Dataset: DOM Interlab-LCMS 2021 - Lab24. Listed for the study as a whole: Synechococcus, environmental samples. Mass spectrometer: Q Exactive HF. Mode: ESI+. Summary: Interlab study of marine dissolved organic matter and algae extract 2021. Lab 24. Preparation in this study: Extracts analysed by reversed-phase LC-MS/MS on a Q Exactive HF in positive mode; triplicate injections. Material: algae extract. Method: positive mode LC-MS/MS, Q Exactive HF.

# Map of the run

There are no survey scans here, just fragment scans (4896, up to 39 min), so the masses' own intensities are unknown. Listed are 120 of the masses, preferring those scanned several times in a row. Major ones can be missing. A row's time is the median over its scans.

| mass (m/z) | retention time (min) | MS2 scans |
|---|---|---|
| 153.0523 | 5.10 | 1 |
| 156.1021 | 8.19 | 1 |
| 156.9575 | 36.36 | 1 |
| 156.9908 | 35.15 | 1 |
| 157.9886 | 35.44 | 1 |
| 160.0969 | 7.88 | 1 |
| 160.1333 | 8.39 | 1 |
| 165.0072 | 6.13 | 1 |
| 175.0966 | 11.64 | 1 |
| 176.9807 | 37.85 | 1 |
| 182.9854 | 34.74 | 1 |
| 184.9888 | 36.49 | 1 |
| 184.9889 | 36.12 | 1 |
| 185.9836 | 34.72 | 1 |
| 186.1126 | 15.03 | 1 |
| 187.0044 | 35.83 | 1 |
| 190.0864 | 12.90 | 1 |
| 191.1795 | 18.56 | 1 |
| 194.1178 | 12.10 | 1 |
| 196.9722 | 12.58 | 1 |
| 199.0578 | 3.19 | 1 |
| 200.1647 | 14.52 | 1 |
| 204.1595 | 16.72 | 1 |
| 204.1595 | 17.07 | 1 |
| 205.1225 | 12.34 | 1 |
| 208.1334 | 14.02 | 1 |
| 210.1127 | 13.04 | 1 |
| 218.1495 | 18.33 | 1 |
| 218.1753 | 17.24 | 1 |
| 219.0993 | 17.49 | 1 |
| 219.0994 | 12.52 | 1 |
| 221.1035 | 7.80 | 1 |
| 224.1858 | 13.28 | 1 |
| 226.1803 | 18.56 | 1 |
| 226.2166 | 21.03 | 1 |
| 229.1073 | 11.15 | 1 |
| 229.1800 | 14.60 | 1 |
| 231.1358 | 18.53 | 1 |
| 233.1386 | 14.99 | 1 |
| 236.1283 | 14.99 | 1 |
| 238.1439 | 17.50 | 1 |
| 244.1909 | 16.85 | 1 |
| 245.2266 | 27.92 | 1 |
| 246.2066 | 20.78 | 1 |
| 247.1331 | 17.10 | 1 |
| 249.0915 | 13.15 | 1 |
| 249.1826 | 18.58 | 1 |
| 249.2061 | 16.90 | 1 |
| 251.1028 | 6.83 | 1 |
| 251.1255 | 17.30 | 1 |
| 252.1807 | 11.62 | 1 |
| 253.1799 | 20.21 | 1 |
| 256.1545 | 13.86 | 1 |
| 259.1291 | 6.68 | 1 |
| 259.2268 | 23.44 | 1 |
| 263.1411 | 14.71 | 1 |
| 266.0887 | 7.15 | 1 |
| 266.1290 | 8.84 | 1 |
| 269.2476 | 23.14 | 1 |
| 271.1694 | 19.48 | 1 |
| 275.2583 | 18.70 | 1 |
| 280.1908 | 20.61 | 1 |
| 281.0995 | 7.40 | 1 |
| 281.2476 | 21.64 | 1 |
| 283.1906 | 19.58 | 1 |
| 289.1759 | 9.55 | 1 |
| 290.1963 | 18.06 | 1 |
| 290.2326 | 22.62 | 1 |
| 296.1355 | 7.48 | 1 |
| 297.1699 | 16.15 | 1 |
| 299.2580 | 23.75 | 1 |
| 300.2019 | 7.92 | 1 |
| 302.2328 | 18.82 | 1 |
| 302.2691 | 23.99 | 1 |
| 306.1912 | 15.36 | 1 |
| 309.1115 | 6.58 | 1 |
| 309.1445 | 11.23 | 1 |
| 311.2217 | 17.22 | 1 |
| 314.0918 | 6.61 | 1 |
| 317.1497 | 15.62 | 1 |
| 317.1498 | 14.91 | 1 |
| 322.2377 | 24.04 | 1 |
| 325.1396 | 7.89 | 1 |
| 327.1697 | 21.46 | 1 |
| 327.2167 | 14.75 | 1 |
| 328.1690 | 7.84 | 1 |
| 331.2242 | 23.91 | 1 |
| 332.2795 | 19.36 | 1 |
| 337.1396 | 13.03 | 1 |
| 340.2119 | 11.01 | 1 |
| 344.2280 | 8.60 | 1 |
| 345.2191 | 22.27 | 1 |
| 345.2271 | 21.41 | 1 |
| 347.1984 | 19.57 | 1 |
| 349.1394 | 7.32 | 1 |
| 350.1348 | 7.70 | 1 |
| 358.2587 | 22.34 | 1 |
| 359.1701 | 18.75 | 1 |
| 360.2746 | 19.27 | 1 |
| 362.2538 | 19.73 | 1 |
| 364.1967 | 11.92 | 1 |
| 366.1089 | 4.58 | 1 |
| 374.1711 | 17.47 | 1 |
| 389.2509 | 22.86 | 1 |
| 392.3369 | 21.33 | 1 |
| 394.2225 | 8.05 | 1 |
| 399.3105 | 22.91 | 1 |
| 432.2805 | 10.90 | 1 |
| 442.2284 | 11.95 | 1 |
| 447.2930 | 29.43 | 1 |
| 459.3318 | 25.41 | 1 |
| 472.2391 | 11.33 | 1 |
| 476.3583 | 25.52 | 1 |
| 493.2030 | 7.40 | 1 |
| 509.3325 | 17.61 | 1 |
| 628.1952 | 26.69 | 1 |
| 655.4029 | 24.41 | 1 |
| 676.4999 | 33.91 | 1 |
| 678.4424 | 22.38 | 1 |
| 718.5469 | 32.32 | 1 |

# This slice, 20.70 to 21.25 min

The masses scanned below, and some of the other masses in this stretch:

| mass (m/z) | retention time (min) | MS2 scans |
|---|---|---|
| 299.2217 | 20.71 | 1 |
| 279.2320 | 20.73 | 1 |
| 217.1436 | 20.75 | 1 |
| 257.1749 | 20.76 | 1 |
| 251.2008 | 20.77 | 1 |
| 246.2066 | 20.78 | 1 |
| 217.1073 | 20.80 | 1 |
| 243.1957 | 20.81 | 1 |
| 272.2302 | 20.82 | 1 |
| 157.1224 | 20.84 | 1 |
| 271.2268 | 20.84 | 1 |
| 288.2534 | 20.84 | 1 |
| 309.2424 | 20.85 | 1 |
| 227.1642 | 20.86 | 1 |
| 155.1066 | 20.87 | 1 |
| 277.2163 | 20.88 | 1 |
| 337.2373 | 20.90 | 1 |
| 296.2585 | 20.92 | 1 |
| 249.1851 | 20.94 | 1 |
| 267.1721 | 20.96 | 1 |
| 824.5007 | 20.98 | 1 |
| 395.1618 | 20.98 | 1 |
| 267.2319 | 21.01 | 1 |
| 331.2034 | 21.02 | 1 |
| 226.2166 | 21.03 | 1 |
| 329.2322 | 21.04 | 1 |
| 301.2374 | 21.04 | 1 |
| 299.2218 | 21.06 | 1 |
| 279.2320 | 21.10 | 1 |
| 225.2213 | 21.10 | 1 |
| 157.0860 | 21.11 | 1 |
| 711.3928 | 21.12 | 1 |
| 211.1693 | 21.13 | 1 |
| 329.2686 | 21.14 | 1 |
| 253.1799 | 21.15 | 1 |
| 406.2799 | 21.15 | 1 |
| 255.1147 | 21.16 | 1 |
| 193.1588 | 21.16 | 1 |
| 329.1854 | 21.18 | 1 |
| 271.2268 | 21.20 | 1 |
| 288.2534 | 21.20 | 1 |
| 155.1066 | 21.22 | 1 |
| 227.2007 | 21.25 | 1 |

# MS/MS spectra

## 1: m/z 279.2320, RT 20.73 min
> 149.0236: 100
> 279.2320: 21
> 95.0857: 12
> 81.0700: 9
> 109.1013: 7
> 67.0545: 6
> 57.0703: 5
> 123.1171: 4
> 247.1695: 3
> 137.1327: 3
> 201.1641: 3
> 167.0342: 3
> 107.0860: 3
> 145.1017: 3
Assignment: The ion is C18H31O2+. Some main peaks are unassigned, so the spectrum may be mixed.

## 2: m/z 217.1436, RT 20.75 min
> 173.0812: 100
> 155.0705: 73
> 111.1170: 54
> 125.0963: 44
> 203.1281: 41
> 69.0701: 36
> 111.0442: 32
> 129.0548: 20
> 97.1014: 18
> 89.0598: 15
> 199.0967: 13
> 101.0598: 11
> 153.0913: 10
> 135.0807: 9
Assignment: Ion C11H21O4+, likely [M+H]+ of C11H20O4; structure open.
Assigned peaks: 69.0701: C5H9+ loss of C6H12O4; 89.0598: C4H9O2+ loss of C7H12O2; 97.1014: C7H13+ loss of C4H8O4; 101.0598: C5H9O2+ loss of C6H12O2; 111.0442: C6H7O2+; 111.1170: C8H15+ loss of C3H6O4; 125.0963: C8H13O+ loss of C3H8O3; 129.0548: C6H9O3+ loss of C5H12O; 135.0807: C9H11O+; 153.0913: C9H13O2+; 155.0705: C8H11O3+; 173.0812: C8H13O4+ loss of C3H8; 203.1281: C10H19O4+ loss of CH2

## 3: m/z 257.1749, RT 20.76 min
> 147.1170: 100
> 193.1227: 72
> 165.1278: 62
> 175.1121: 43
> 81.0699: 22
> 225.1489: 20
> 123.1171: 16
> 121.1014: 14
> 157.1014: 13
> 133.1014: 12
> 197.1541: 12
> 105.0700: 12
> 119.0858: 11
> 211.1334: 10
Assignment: Ion C14H25O4+, likely [M+H]+ of C14H24O4; structure open. Likely class: Fatty Acyls.
Structure candidates for C14H24O4 [M+H]+, most likely first: dimethyl (E)-dodec-2-enedioate, COC(=O)C=CCCCCCCCCC(=O)OC (17%); dimethyl (E)-5,6-dimethyldec-5-enedioate, COC(=O)CCCC(C)=C(C)CCCC(=O)OC (5%); dimethyl 6-methylideneundecanedioate, C=C(CCCCC(=O)OC)CCCCC(=O)OC (3%); not listed (75%)
Assigned peaks: 81.0699: C6H9+ loss of C8H16O4; 105.0700: C8H9+; 119.0858: C9H11+; 123.1171: C9H15+ loss of C5H10O4; 133.1014: C10H13+; 147.1170: C11H15+; 157.1014: C12H13+; 165.1278: C11H17O+ loss of C3H8O3; 175.1121: C12H15O+; 193.1227: C12H17O2+; 197.1541: C12H21O2+ loss of C2H4O2; 211.1334: C12H19O3+ loss of C2H6O; 225.1489: C13H21O3+ loss of CH4O

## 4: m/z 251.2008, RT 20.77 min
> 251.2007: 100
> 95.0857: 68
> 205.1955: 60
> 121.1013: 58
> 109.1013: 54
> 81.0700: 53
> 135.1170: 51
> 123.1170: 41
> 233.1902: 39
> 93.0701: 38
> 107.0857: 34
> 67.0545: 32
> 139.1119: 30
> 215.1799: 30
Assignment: The ion is C16H27O2+. Likely class: Fatty Acyls.
Assigned peaks: 67.0545: C5H7+ loss of C11H20O2; 81.0700: C6H9+ loss of C10H18O2; 93.0701: C7H9+ loss of C9H18O2; 95.0857: C7H11+ loss of C9H16O2; 107.0857: C8H11+ loss of C8H16O2; 109.1013: C8H13+ loss of C8H14O2; 123.1170: C9H15+ loss of C7H12O2; 135.1170: C10H15+ loss of C6H12O2; 139.1119: C9H15O+ loss of C7H12O; 205.1955: C15H25+ loss of CH2O2; 215.1799: C16H23+ loss of 2 H2O; 233.1902: C16H25O+ loss of H2O; 251.2007: C16H27O2+ (precursor)

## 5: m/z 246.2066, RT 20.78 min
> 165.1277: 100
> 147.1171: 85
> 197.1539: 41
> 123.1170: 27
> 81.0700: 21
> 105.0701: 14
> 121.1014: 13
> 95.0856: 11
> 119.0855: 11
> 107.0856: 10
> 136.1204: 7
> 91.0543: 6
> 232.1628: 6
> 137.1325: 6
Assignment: Ion C13H28NO3+, likely [M+NH4]+ of C13H24O3; structure open.
Structure candidates for C13H24O3 [M+NH4]+, most likely first: methyl (E)-11-methoxyundec-9-enoate, COCC=CCCCCCCCC(=O)OC (10%); not listed (90%)
Assigned peaks: 81.0700: C6H9+; 91.0543: C7H7+; 95.0856: C7H11+; 105.0701: C8H9+; 107.0856: C8H11+; 119.0855: C9H11+; 123.1170: C9H15+; 137.1325: C10H17+; 147.1171: C11H15+; 165.1277: C11H17O+; 197.1539: C12H21O2+

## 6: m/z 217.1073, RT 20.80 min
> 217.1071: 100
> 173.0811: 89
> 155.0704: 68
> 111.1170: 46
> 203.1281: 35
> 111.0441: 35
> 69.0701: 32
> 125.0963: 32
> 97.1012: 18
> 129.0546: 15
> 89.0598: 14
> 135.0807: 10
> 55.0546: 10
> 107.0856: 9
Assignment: The ion is C10H17O5+.
Assigned peaks: 55.0546: C4H7+ loss of C6H10O5; 69.0701: C5H9+ loss of C5H8O5; 89.0598: C4H9O2+ loss of C6H8O3; 97.1012: C7H13+ loss of C3H4O5; 107.0856: C8H11+ loss of C2H6O5; 111.0441: C6H7O2+ loss of C4H10O3; 111.1170: C8H15+ loss of C2H2O5; 125.0963: C8H13O+ loss of C2H4O4; 129.0546: C6H9O3+ loss of C4H8O2; 135.0807: C9H11O+; 155.0704: C8H11O3+ loss of C2H6O2; 173.0811: C8H13O4+ loss of C2H4O; 217.1071: C10H17O5+ (precursor)

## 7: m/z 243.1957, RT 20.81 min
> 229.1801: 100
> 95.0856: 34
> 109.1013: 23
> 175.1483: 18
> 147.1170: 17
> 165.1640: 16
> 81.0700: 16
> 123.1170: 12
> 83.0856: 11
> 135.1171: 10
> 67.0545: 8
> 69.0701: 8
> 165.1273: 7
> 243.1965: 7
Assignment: Ion C14H27O3+, likely [M+H]+ of C14H26O3; structure open.
Structure candidates for C14H26O3 [M+H]+, most likely first: methyl 11-oxotridecanoate, CCC(=O)CCCCCCCCCC(=O)OC (13%); not listed (87%)
Assigned peaks: 67.0545: C5H7+ loss of C9H20O3; 69.0701: C5H9+ loss of C9H18O3; 81.0700: C6H9+ loss of C8H18O3; 83.0856: C6H11+ loss of C8H16O3; 95.0856: C7H11+ loss of C7H16O3; 109.1013: C8H13+ loss of C6H14O3; 123.1170: C9H15+ loss of C5H12O3; 147.1170: C11H15+; 165.1273: C11H17O+; 165.1640: C12H21+ loss of C2H6O3; 175.1483: C13H19+; 229.1801: C13H25O3+ loss of CH2; 243.1965: C14H27O3+ (precursor)

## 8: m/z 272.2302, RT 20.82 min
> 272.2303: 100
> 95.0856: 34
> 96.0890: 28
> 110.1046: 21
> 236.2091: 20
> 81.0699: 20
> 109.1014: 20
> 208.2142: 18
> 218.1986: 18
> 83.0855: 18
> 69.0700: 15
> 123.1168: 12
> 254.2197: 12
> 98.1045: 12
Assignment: The ion is C16H31O3+. The selected precursor is its M+1 isotope peak.

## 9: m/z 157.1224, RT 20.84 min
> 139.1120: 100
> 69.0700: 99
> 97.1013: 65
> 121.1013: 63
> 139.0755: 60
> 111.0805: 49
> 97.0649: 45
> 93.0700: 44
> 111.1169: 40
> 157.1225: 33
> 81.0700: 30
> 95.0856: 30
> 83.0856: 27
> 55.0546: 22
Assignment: Ion C9H17O2+, likely [M+H]+ of C9H16O2; structure open.
Structure candidates for C9H16O2 [M+H]+, most likely first: Delta-nonalactone, CCCCC1CCCC(=O)O1 (11%); Hept-trans-2-en-1-yl acetate, CCCCC=CCOC(C)=O (7%); Allyl hexanoate, C=CCOC(=O)CCCCC (7%); hex-2-en-1-yl propanoate, CCCC=CCOC(=O)CC (4%); not listed (71%)
Assigned peaks: 55.0546: C4H7+ loss of C5H10O2; 69.0700: C5H9+ loss of C4H8O2; 81.0700: C6H9+ loss of C3H8O2; 83.0856: C6H11+ loss of C3H6O2; 93.0700: C7H9+; 95.0856: C7H11+ loss of C2H6O2; 97.0649: C6H9O+ loss of C3H8O; 97.1013: C7H13+ loss of C2H4O2; 111.0805: C7H11O+ loss of C2H6O; 111.1169: C8H15+ loss of CH2O2; 139.1120: C9H15O+ loss of H2O; 157.1225: C9H17O2+ (precursor)

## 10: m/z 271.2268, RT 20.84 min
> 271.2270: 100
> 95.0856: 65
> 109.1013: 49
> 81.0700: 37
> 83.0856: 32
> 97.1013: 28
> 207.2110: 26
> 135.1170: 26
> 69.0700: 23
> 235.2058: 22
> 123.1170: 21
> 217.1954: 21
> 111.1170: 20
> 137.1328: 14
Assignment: Level 3: related to the [M+H]+ ion of Neodihydroprotolichesterinic acid, CC1C(=O)OC(CCCCCCCCCC(C)(C)C)C1C(=O)O, with -C3H4O (-56.0262 Da). Likely C16H30O3, observed as [M+H]+. The formula is firmer than the structure.
Assigned peaks: 69.0700: C5H9+; 81.0700: C6H9+ loss of C10H22O3; 83.0856: C6H11+ loss of C10H20O3; 95.0856: C7H11+ loss of C9H20O3; 97.1013: C7H13+ loss of C9H18O3; 109.1013: C8H13+ loss of C8H18O3; 111.1170: C8H15+ loss of C8H16O3; 123.1170: C9H15+ loss of C7H16O3; 135.1170: C10H15+; 137.1328: C10H17+ loss of C6H14O3; 207.2110: C15H27+ loss of CH2O2 + H2O; 217.1954: C16H25+ loss of 3 H2O; 235.2058: C16H27O+ loss of 2 H2O; 271.2270: C16H31O3+ (precursor)

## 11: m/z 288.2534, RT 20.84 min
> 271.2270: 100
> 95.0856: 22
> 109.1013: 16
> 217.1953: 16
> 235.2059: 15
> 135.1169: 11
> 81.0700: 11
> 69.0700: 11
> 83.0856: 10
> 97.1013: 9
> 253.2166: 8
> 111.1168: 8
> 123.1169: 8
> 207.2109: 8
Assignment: Ion C16H34NO3+, likely [M+NH4]+ of C16H30O3; structure open. Likely class: Fatty Acyls.
Assigned peaks: 69.0700: C5H9+; 81.0700: C6H9+; 83.0856: C6H11+; 95.0856: C7H11+; 97.1013: C7H13+ loss of C9H21NO3; 109.1013: C8H13+; 111.1168: C8H15+ loss of C8H19NO3; 123.1169: C9H15+; 135.1169: C10H15+; 207.2109: C15H27+; 217.1953: C16H25+; 235.2059: C16H27O+ loss of 2 H2O + NH3; 253.2166: C16H29O2+ loss of H2O + NH3; 271.2270: C16H31O3+ loss of NH3

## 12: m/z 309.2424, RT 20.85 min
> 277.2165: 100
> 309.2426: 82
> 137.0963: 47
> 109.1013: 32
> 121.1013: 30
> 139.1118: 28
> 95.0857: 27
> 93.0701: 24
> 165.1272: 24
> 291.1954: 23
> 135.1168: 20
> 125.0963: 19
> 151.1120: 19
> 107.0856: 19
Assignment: Ion C19H33O3+, likely [M+H]+ of C19H32O3; structure open. Likely class: Fatty Acyls.
Assigned peaks: 93.0701: C7H9+; 95.0857: C7H11+; 107.0856: C8H11+; 109.1013: C8H13+; 125.0963: C8H13O+ loss of C11H20O2; 135.1168: C10H15+ loss of C9H18O3; 137.0963: C9H13O+ loss of C10H20O2; 139.1118: C9H15O+ loss of C10H18O2; 151.1120: C10H15O+ loss of C9H18O2; 165.1272: C11H17O+ loss of C8H16O2; 277.2165: C18H29O2+ loss of CH4O; 309.2426: C19H33O3+ (precursor)

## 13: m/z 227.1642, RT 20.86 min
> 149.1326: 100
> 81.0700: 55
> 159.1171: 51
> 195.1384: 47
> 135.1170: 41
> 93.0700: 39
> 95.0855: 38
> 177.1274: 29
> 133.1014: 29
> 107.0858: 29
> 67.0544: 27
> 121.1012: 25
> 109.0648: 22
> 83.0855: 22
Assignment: Ion C13H23O3+, likely [M+H]+ of C13H22O3; structure open.
Assigned peaks: 67.0544: C5H7+ loss of C8H16O3; 81.0700: C6H9+ loss of C7H14O3; 83.0855: C6H11+ loss of C7H12O3; 93.0700: C7H9+ loss of C6H14O3; 95.0855: C7H11+ loss of C6H12O3; 107.0858: C8H11+ loss of C5H12O3; 109.0648: C7H9O+ loss of C6H14O2; 133.1014: C10H13+; 135.1170: C10H15+ loss of C3H8O3; 149.1326: C11H17+ loss of C2H6O3; 159.1171: C12H15+; 177.1274: C12H17O+; 195.1384: C12H19O2+ loss of CH4O

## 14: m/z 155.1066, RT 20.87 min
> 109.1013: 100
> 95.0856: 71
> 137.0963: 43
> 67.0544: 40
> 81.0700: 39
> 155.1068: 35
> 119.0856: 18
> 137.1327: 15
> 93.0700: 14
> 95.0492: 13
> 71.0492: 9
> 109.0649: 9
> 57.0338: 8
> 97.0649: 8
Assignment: Ion C9H15O2+, likely [M+H]+ of C9H14O2; structure open.
Structure candidates for C9H14O2 [M+H]+, most likely first: 5-pent-1-enyloxolan-2-one, CCCC=CC1CCC(=O)O1 (18%); not listed (82%)
Assigned peaks: 57.0338: C3H5O+ loss of C6H10O; 67.0544: C5H7+ loss of C4H8O2; 71.0492: C4H7O+ loss of C5H8O; 81.0700: C6H9+ loss of C3H6O2; 93.0700: C7H9+ loss of C2H6O2; 95.0492: C6H7O+ loss of C3H8O; 95.0856: C7H11+ loss of C2H4O2; 97.0649: C6H9O+ loss of C3H6O; 109.0649: C7H9O+ loss of C2H6O; 109.1013: C8H13+ loss of CH2O2; 119.0856: C9H11+ loss of 2 H2O; 137.0963: C9H13O+ loss of H2O; 155.1068: C9H15O2+ (precursor)

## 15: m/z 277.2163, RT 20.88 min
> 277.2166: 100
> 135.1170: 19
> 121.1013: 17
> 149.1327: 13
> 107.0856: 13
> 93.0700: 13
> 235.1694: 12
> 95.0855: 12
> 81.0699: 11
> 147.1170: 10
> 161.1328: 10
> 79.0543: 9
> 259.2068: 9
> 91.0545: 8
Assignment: The ion is C18H29O2+. Likely class: Fatty Acyls.
Assigned peaks: 79.0543: C6H7+ loss of C12H22O2; 81.0699: C6H9+ loss of C12H20O2; 91.0545: C7H7+ loss of C11H22O2; 93.0700: C7H9+ loss of C11H20O2; 95.0855: C7H11+ loss of C11H18O2; 107.0856: C8H11+ loss of C10H18O2; 135.1170: C10H15+ loss of C8H14O2; 147.1170: C11H15+ loss of C7H14O2; 149.1327: C11H17+ loss of C7H12O2; 161.1328: C12H17+ loss of C6H12O2; 235.1694: C15H23O2+ loss of C3H6; 259.2068: C18H27O+ loss of H2O; 277.2166: C18H29O2+ (precursor)

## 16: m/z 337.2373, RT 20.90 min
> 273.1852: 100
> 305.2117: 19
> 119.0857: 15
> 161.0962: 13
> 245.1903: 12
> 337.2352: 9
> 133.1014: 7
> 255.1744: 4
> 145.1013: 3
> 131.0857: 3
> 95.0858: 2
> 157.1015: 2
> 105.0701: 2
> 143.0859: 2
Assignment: The ion is C20H33O4+.
Assigned peaks: 119.0857: C9H11+; 133.1014: C10H13+; 161.0962: C11H13O+ loss of C9H20O3; 245.1903: C17H25O+ loss of C3H8O3; 273.1852: C18H25O2+; 305.2117: C19H29O3+ loss of CH4O; 337.2352: C20H33O4+ (precursor)

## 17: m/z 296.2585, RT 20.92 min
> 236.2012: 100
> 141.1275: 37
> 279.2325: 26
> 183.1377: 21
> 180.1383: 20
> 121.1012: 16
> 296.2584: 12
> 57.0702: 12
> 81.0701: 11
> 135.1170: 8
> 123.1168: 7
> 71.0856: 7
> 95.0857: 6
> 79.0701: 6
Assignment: The ion is C18H34NO2+.
Assigned peaks: 57.0702: C4H9+; 71.0856: C5H11+; 81.0701: C6H9+; 95.0857: C7H11+; 123.1168: C9H15+ loss of C9H19NO2; 135.1170: C10H15+ loss of C8H19NO2; 141.1275: C9H17O+ loss of C9H17NO; 180.1383: C11H18NO+ loss of C7H16O; 183.1377: C11H19O2+ loss of C7H15N; 236.2012: C15H26NO+ loss of C3H8O; 279.2325: C18H31O2+ loss of NH3; 296.2584: C18H34NO2+ (precursor)

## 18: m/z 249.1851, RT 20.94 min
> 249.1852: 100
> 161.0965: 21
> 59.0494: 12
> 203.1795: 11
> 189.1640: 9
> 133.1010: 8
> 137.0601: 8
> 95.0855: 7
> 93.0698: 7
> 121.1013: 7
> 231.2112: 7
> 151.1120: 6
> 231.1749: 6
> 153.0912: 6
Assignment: The ion is C16H25O2+.
Assigned peaks: 59.0494: C3H7O+ loss of C13H18O; 93.0698: C7H9+ loss of C9H16O2; 95.0855: C7H11+ loss of C9H14O2; 133.1010: C10H13+ loss of C6H12O2; 137.0601: C8H9O2+ loss of C8H16; 151.1120: C10H15O+ loss of C6H10O; 153.0912: C9H13O2+ loss of C7H12; 161.0965: C11H13O+ loss of C5H12O; 189.1640: C14H21+ loss of C2H4O2; 203.1795: C15H23+ loss of CH2O2; 231.1749: C16H23O+ loss of H2O; 249.1852: C16H25O2+ (precursor)

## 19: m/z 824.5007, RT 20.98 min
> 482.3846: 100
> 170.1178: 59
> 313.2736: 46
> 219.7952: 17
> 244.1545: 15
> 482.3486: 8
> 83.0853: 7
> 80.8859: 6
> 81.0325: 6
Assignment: Ion C40H74NO16+, likely [M+H]+ of C40H73NO16; structure open.
Assigned peaks: 83.0853: C6H11+; 170.1178: C9H16NO2+; 244.1545: C12H22NO4+; 313.2736: C19H37O3+; 482.3486: C27H48NO6+; 482.3846: C28H52NO5+

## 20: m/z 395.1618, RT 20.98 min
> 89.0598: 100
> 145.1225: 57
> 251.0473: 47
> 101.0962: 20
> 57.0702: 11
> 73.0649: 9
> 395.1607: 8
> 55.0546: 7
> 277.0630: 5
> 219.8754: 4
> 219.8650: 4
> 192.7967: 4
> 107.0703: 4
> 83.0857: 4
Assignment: Ion C20H28O6P+, likely [M+H]+ of C20H27O6P; structure open. Likely class: Organic phosphoric acids and derivatives.
Structure candidates for C20H27O6P [M+H]+, most likely first: CCCCOCCOCCOP(=O)(Oc1ccccc1)Oc1ccccc1 (in silico) (20%); not listed (80%)
Assigned peaks: 55.0546: C4H7+; 57.0702: C4H9+; 73.0649: C4H9O+; 89.0598: C4H9O2+; 101.0962: C6H13O+; 145.1225: C8H17O2+; 251.0473: C12H12O4P+ loss of C8H16O2; 277.0630: C14H14O4P+ loss of C6H14O2; 395.1607: C20H28O6P+ (precursor)

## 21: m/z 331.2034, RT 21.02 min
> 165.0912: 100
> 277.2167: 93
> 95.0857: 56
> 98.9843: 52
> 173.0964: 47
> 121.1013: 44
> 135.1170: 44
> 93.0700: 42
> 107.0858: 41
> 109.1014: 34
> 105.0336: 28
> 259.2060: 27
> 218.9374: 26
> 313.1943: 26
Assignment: Low-mass fragments fit 165.0912 C10H13O2+, 135.1170 C10H15+, 109.1014 C8H13+, 107.0858 C8H11+, 95.0857 C7H11+, 93.0700 C7H9+. No confident formula. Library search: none.

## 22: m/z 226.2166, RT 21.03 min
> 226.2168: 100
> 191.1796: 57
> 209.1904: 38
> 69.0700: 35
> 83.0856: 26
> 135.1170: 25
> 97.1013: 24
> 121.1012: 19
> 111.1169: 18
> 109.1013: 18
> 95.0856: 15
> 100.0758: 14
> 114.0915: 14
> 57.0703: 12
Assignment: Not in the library, but it fragments like FA 18:1 amide offset by -56.0626 = -C4H8. Likely C14H27NO, observed as [M+H]+. Reads as C4H8 fewer (shorter chain).
Assigned peaks: 57.0703: C4H9+ loss of C10H19NO; 69.0700: C5H9+ loss of C9H19NO; 83.0856: C6H11+ loss of C8H17NO; 95.0856: C7H11+ loss of C7H17NO; 97.1013: C7H13+ loss of C7H15NO; 100.0758: C5H10NO+ loss of C9H18; 109.1013: C8H13+ loss of C6H15NO; 111.1169: C8H15+ loss of C6H13NO; 114.0915: C6H12NO+ loss of C8H16; 191.1796: C14H23+ loss of H2O + NH3; 209.1904: C14H25O+ loss of NH3; 226.2168: C14H28NO+ (precursor)

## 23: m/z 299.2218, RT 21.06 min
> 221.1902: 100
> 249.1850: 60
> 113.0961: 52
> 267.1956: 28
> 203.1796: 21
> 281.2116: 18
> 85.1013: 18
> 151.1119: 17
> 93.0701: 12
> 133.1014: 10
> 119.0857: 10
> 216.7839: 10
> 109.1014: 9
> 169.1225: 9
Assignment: Ion C17H31O4+, likely [M+H]+ of C17H30O4; structure open.
Assigned peaks: 85.1013: C6H13+; 93.0701: C7H9+; 109.1014: C8H13+ loss of C9H18O4; 113.0961: C7H13O+ loss of C10H18O3; 119.0857: C9H11+; 133.1014: C10H13+; 151.1119: C10H15O+ loss of C7H16O3; 169.1225: C10H17O2+ loss of C7H14O2; 203.1796: C15H23+; 221.1902: C15H25O+ loss of C2H6O3; 249.1850: C16H25O2+; 267.1956: C16H27O3+ loss of CH4O; 281.2116: C17H29O3+ loss of H2O

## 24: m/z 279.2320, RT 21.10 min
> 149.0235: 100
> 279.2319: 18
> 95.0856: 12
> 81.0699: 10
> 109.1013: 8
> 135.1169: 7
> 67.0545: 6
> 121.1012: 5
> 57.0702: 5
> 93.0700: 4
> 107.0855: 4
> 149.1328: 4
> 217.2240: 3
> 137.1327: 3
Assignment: The ion is C18H31O2+. Some main peaks are unassigned, so the spectrum may be mixed.

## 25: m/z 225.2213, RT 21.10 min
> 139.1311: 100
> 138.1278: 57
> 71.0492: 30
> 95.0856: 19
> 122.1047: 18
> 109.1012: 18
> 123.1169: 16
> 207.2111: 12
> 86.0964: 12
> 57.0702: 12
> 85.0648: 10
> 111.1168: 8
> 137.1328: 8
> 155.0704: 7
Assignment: Losses from the precursor: H2O to 207.2111. Low-mass fragments fit 137.1328 C10H17+, 123.1169 C9H15+, 111.1168 C8H15+, 109.1012 C8H13+, 95.0856 C7H11+, 85.0648 C5H9O+, 71.0492 C4H7O+, 57.0702 C4H9+. No confident formula. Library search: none.

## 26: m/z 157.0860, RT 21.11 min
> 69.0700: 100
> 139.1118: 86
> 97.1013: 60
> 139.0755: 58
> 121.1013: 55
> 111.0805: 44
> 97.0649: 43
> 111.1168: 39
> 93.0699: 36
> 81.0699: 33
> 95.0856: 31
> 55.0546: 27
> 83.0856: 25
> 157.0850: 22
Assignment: Ion C8H13O3+, likely [M+H]+ of C8H12O3; structure open.
Assigned peaks: 55.0546: C4H7+ loss of C4H6O3; 69.0700: C5H9+ loss of C3H4O3; 81.0699: C6H9+ loss of C2H4O3; 83.0856: C6H11+ loss of C2H2O3; 93.0699: C7H9+ loss of CH2O2 + H2O; 95.0856: C7H11+ loss of CH2O3; 97.0649: C6H9O+ loss of C2H4O2; 111.0805: C7H11O+ loss of CH2O2; 139.0755: C8H11O2+ loss of H2O; 157.0850: C8H13O3+ (precursor)

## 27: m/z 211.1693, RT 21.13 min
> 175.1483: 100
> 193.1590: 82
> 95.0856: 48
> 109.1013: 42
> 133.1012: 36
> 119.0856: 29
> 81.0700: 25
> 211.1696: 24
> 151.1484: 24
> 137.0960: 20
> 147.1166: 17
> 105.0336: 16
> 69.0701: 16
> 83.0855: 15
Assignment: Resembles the [M+H-H2O]+ spectrum of 3-hydroxylauric acid (CCCCCCCCCC(O)CC(=O)O, m/z 199.1693); the precursor differs by +C. That gives C13H23O2+. The link is tentative.
Assigned peaks: 81.0700: C6H9+ loss of C7H14O2; 83.0855: C6H11+ loss of C7H12O2; 95.0856: C7H11+ loss of C6H12O2; 109.1013: C8H13+ loss of C5H10O2; 133.1012: C10H13+; 137.0960: C9H13O+ loss of C4H10O; 147.1166: C11H15+; 151.1484: C11H19+ loss of C2H4O2; 175.1483: C13H19+ loss of 2 H2O; 193.1590: C13H21O+ loss of H2O; 211.1696: C13H23O2+ (precursor)

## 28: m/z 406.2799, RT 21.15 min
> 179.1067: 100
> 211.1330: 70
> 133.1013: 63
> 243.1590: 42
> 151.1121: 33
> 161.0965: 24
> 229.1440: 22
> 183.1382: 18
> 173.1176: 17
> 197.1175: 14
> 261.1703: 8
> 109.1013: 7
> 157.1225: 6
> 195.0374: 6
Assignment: Ion C20H40NO7+, likely [M+NH4]+ of C20H36O7; structure open.
Assigned peaks: 109.1013: C8H13+; 133.1013: C10H13+; 151.1121: C10H15O+; 157.1225: C9H17O2+; 161.0965: C11H13O+; 173.1176: C9H17O3+; 179.1067: C11H15O2+; 183.1382: C11H19O2+; 197.1175: C11H17O3+; 211.1330: C12H19O3+; 229.1440: C12H21O4+ loss of C8H19NO3; 243.1590: C13H23O4+ loss of C7H17NO3; 261.1703: C13H25O5+ loss of C7H15NO2

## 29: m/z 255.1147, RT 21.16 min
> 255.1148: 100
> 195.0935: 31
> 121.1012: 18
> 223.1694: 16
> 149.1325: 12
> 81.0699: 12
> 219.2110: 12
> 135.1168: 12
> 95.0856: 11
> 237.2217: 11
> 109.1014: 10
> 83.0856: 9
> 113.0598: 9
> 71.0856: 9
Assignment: Losses from the precursor: C2H4O2 to 195.0935. Low-mass fragments fit 149.1325 C11H17+, 135.1168 C10H15+, 113.0598 C6H9O2+, 109.1014 C8H13+, 95.0856 C7H11+, 83.0856 C6H11+, 81.0699 C6H9+, 71.0856 C5H11+. No confident formula. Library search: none.

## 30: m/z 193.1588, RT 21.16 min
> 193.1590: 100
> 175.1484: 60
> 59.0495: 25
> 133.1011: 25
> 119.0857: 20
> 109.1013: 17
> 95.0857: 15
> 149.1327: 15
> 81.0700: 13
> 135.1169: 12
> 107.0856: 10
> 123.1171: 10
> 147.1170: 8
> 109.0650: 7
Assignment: Level 3: related to the [M+H-2H2O]+ ion of 12-Hydroxy lauric acid, O=C(O)CCCCCCCCCCCO, with +C (+12.0000 Da). That gives C13H21O+. The link is tentative.
Assigned peaks: 59.0495: C3H7O+ loss of C10H14; 81.0700: C6H9+ loss of C7H12O; 95.0857: C7H11+ loss of C6H10O; 107.0856: C8H11+ loss of C5H10O; 109.0650: C7H9O+ loss of C6H12; 109.1013: C8H13+ loss of C5H8O; 119.0857: C9H11+ loss of C4H10O; 123.1171: C9H15+ loss of C4H6O; 133.1011: C10H13+ loss of C3H8O; 135.1169: C10H15+ loss of C3H6O; 147.1170: C11H15+ loss of C2H6O; 149.1327: C11H17+ loss of C2H4O; 175.1484: C13H19+ loss of H2O; 193.1590: C13H21O+ (precursor)

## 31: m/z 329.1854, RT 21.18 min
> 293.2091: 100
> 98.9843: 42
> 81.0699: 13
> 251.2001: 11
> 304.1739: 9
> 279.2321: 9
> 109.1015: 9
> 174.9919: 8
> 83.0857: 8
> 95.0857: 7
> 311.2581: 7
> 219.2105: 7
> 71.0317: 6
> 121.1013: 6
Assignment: Losses from the precursor: HCl to 293.2091. Low-mass fragments fit 109.1015 C8H13+, 95.0857 C7H11+, 83.0857 C6H11+, 81.0699 C6H9+. No confident formula. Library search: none.

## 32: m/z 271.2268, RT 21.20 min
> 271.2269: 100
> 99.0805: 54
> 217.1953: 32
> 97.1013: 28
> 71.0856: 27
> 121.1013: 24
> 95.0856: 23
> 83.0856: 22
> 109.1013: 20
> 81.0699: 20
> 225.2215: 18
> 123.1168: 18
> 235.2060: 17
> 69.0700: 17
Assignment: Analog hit: 16-hydroxypalmitic acid | O=C(O)CCCCCCCCCCCCCCCO | [M+H]+ | delta -2.0157 | -H2. Formula C16H30O3, [M+H]+. Most simply two fewer hydrogens (one more ring or double bond), position undetermined. The scaffold is a hypothesis.
Assigned peaks: 69.0700: C5H9+; 71.0856: C5H11+; 81.0699: C6H9+ loss of C10H22O3; 83.0856: C6H11+ loss of C10H20O3; 95.0856: C7H11+ loss of C9H20O3; 97.1013: C7H13+ loss of C9H18O3; 99.0805: C6H11O+ loss of C10H20O2; 109.1013: C8H13+ loss of C8H18O3; 123.1168: C9H15+ loss of C7H16O3; 217.1953: C16H25+ loss of 3 H2O; 235.2060: C16H27O+ loss of 2 H2O; 271.2269: C16H31O3+ (precursor)

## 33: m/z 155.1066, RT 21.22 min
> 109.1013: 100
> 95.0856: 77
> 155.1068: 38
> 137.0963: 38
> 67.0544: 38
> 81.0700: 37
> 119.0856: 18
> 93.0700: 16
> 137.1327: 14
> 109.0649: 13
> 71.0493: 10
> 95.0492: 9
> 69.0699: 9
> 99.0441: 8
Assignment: The ion is C9H15O2+.
Assigned peaks: 67.0544: C5H7+ loss of C4H8O2; 69.0699: C5H9+ loss of C4H6O2; 71.0493: C4H7O+ loss of C5H8O; 81.0700: C6H9+ loss of C3H6O2; 93.0700: C7H9+ loss of C2H6O2; 95.0492: C6H7O+ loss of C3H8O; 95.0856: C7H11+ loss of C2H4O2; 99.0441: C5H7O2+ loss of C4H8; 109.0649: C7H9O+ loss of C2H6O; 109.1013: C8H13+ loss of CH2O2; 119.0856: C9H11+ loss of 2 H2O; 137.0963: C9H13O+ loss of H2O; 155.1068: C9H15O2+ (precursor)

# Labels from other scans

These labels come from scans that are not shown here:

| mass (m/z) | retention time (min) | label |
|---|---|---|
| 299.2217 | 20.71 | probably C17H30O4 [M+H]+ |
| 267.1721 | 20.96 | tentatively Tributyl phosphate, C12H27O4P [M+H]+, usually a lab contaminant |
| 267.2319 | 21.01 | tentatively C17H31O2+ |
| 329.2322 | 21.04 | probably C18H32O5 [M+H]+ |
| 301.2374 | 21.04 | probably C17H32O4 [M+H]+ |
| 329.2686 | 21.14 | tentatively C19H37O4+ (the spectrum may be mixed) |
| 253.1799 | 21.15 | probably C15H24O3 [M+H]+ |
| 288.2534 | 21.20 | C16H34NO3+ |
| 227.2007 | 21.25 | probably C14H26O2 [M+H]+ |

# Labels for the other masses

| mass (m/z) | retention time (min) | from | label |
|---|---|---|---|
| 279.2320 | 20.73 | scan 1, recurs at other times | probably C18H31O2+ (the spectrum may be mixed) (perhaps background, or a peak's tail) |
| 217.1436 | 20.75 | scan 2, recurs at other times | probably C11H20O4 [M+H]+ (perhaps background, or a peak's tail) |
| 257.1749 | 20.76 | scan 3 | probably C14H24O4 [M+H]+ |
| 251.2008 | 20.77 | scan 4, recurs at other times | C16H27O2+ (perhaps background, or a peak's tail) |
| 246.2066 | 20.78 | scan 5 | probably C13H24O3 [M+NH4]+ |
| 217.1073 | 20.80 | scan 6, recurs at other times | C10H17O5+ (perhaps background, or a peak's tail) |
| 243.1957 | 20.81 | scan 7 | probably C14H26O3 [M+H]+ |
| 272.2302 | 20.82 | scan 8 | perhaps an isotope peak of C16H31O3+ |
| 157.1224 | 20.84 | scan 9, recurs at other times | probably C9H16O2 [M+H]+ (perhaps background, or a peak's tail) |
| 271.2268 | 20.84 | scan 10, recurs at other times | probably C16H30O3 [M+H]+ (perhaps background, or a peak's tail) |
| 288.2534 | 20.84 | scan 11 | probably C16H30O3 [M+NH4]+ |
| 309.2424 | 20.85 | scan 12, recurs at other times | probably C19H32O3 [M+H]+ (perhaps background, or a peak's tail) |
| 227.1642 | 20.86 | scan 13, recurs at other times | probably C13H22O3 [M+H]+ (perhaps background, or a peak's tail) |
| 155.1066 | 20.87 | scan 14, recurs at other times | probably C9H14O2 [M+H]+ (perhaps background, or a peak's tail) |
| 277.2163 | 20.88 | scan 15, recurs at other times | C18H29O2+ (perhaps background, or a peak's tail) |
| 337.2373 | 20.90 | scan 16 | C20H33O4+ |
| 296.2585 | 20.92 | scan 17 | C18H34NO2+ |
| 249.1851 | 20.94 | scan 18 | C16H25O2+ |
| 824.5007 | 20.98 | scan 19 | probably C40H73NO16 [M+H]+ |
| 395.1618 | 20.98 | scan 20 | probably C20H27O6P [M+H]+ |
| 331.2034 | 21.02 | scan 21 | unassigned |
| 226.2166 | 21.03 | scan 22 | probably C14H27NO [M+H]+ |
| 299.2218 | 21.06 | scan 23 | probably C17H30O4 [M+H]+ |
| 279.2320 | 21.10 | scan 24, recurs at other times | probably C18H31O2+ (the spectrum may be mixed) (perhaps background, or a peak's tail) |
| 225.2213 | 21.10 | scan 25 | unassigned |
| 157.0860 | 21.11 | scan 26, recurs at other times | probably C8H12O3 [M+H]+ (perhaps background, or a peak's tail) |
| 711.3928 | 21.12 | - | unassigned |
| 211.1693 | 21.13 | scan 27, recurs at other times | C13H23O2+ (perhaps background, or a peak's tail) |
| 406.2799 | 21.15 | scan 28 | probably C20H36O7 [M+NH4]+ |
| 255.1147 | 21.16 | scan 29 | unassigned |
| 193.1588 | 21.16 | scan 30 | C13H21O+ |
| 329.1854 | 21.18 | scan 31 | unassigned |
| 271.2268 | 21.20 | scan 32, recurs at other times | probably C16H30O3 [M+H]+ (perhaps background, or a peak's tail) |
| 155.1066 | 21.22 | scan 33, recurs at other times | C9H15O2+ (perhaps background, or a peak's tail) |